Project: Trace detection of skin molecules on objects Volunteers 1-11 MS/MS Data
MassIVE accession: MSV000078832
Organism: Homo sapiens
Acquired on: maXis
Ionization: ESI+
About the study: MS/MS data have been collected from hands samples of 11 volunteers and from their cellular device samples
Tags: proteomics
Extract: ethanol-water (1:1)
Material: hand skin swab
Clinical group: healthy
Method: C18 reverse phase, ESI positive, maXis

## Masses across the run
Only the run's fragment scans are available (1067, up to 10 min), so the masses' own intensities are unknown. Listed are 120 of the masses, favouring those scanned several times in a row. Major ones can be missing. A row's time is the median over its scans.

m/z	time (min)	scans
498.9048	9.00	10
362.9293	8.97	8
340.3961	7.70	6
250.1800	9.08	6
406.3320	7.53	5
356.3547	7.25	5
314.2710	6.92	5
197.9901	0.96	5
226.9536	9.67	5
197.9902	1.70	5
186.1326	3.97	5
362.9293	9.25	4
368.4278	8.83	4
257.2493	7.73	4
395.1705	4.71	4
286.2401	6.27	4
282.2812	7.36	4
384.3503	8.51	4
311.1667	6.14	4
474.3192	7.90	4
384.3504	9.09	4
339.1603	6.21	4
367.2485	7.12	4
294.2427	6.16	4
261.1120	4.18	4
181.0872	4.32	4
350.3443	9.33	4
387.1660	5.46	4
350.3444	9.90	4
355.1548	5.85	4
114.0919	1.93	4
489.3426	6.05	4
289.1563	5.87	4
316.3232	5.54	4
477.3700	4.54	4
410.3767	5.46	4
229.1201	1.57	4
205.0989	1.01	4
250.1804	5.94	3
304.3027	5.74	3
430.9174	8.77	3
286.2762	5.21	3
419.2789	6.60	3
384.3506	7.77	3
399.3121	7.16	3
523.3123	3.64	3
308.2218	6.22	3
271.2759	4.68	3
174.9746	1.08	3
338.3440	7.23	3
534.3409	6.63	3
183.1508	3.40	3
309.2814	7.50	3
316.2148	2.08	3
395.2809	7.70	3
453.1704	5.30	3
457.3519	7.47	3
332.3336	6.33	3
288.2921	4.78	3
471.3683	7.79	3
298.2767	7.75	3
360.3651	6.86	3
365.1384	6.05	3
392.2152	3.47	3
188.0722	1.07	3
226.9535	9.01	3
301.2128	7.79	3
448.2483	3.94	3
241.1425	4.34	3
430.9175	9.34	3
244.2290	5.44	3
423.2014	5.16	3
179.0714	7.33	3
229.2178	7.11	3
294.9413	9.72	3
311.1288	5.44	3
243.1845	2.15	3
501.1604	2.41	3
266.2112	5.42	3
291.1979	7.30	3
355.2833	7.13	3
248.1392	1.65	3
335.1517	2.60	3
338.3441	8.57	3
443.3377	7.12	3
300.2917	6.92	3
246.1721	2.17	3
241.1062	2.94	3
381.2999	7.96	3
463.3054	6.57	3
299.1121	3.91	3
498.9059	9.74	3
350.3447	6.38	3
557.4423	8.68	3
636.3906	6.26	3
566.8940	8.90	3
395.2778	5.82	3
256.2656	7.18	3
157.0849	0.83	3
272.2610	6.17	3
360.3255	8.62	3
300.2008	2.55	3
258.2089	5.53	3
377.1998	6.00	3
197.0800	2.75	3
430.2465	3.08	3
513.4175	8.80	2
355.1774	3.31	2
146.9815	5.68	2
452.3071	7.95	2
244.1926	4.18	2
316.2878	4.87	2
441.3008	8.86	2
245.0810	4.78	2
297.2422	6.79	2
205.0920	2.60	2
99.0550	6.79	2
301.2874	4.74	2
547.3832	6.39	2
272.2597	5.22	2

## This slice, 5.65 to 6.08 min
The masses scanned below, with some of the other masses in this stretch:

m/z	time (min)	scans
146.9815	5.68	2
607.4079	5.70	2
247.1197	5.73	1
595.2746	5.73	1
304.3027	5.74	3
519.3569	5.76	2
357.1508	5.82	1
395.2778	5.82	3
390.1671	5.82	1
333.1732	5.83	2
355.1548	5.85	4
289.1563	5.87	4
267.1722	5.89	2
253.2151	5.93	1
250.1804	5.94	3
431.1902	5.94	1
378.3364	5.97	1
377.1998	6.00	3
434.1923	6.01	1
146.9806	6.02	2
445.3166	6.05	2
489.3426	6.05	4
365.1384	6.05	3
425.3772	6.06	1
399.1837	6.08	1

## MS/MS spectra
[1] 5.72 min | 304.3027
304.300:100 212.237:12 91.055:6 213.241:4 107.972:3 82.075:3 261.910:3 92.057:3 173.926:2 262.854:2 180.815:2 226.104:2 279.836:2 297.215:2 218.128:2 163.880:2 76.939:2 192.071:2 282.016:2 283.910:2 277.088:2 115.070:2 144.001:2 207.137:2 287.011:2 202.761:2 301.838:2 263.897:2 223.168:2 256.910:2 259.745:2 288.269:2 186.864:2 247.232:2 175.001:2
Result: Ion formula C21H38N+; adduct and structure open.

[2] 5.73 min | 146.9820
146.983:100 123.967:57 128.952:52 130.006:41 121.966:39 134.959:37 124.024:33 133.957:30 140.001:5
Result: Reads as inorganic or metal-containing ion. This scan alone may not settle the call.

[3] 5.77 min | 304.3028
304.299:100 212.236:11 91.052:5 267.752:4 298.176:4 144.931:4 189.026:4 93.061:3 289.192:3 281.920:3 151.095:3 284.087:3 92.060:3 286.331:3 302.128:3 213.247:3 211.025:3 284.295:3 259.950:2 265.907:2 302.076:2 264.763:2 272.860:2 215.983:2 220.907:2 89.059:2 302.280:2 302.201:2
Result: Tentative composition C21H38N+.

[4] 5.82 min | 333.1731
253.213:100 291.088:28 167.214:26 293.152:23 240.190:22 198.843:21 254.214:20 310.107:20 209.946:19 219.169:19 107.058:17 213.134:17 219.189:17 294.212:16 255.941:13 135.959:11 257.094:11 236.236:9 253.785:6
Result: Tentative composition C14H30NaO5S+. This scan alone may not settle the call. Some main peaks are unassigned, so the spectrum may be mixed.

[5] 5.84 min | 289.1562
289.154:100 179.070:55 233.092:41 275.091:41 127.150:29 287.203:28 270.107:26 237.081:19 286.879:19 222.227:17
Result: Tentative composition C12H27NaO4P+. This ion alone may not settle the call. Some main peaks are unassigned, so the spectrum may be mixed.

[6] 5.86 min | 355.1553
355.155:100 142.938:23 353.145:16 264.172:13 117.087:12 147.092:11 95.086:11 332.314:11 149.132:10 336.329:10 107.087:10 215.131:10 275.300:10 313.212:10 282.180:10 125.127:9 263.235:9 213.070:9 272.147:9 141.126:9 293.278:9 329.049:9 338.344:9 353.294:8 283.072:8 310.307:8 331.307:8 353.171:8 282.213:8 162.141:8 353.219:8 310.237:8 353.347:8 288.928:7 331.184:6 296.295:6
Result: By mass alone: 149.132 C11H17+, 95.086 C7H11+.

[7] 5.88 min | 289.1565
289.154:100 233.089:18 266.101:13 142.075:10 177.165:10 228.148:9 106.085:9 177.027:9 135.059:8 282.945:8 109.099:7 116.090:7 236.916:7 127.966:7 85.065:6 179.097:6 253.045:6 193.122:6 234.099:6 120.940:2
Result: Ion formula C12H27NaO4P+; adduct and structure open. This ion alone may not settle the call.

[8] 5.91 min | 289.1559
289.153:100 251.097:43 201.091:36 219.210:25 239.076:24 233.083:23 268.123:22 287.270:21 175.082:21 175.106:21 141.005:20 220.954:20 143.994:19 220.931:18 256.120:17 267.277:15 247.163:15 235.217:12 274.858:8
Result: Ion formula C12H27NaO4P+; adduct and structure open. This ion alone may not settle the call. Some main peaks are unassigned, so the spectrum may be mixed.

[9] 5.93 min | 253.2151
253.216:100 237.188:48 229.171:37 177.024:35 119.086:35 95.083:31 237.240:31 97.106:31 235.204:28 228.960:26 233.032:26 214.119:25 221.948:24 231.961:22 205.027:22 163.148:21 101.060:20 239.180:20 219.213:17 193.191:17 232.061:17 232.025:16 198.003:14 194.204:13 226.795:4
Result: Precursor loses C2H4O2 to 193.191. By mass alone: 163.148 C12H19+.

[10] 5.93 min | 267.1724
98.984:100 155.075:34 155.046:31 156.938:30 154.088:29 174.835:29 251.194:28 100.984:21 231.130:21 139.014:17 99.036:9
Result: Ion formula C12H28O4P+; adduct and structure open. This scan alone may not settle the call. Some main peaks are unassigned, so the spectrum may be mixed.

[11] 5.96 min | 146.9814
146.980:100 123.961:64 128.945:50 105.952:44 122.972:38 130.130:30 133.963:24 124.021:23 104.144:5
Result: Reads as inorganic or metal-containing ion.

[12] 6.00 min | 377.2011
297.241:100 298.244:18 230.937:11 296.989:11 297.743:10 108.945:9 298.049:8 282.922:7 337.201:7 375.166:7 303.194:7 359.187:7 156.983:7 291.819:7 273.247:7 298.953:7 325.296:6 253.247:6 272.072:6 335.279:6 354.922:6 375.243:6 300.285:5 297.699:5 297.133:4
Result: Tentative composition C16H34NaO6S+.
Peak formulas, by exact mass: 297.241 = C16H34NaO3+ (SO3 lost); 359.187 = C16H32NaO5S+ (H2O lost)
Chance of each structure for C16H34O6S [M+Na]+: 2-(2-dodecoxyethoxy)ethyl hydrogen sulfate, CCCCCCCCCCCCOCCOCCOS(=O)(=O)O, p=0.38; not listed, p=0.62

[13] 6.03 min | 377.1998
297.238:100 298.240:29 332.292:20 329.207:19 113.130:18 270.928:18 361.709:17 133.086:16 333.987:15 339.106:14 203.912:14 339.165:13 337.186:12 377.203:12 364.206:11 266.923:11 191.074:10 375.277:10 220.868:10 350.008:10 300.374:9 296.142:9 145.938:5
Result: Tentative composition C16H34NaO6S+. This scan alone may not settle the call. Some main peaks are unassigned, so the spectrum may be mixed.

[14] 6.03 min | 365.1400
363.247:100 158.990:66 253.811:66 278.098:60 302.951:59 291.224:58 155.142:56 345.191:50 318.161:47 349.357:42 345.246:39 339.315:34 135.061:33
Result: Tentative composition C20H22NaO5+. This ion alone may not settle the call. Some main peaks are unassigned, so the spectrum may be mixed.

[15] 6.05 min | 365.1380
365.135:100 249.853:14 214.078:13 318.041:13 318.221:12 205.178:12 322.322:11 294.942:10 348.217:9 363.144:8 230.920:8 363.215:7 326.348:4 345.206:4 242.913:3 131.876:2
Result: Tentative composition C20H22NaO5+. This ion alone may not settle the call.

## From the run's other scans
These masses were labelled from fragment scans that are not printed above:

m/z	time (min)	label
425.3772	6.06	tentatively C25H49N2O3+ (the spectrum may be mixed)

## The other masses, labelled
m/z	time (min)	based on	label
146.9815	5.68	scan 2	probably an inorganic or metal-containing ion
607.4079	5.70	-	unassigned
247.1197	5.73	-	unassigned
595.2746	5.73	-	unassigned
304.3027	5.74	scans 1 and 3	probably C21H38N+
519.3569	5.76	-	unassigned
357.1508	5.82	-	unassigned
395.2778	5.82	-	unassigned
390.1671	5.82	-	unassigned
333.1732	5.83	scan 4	tentatively C14H30NaO5S+ (the spectrum may be mixed)
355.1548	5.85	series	likely a PEG-type polymer or detergent, in a series with steps of C2H4O
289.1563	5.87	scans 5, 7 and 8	tentatively C12H27NaO4P+ (the spectrum may be mixed)
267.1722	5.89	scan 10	probably C12H28O4P+ (the spectrum may be mixed)
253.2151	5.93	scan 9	unassigned
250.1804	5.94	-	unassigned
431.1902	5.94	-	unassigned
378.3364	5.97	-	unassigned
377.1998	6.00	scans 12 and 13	tentatively C16H34NaO6S+
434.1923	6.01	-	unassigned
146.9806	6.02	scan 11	probably an inorganic or metal-containing ion
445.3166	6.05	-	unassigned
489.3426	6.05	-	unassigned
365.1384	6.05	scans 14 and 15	tentatively C20H22NaO5+ (the spectrum may be mixed)
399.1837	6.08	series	likely a PEG-type polymer or detergent, in a series with steps of C2H4O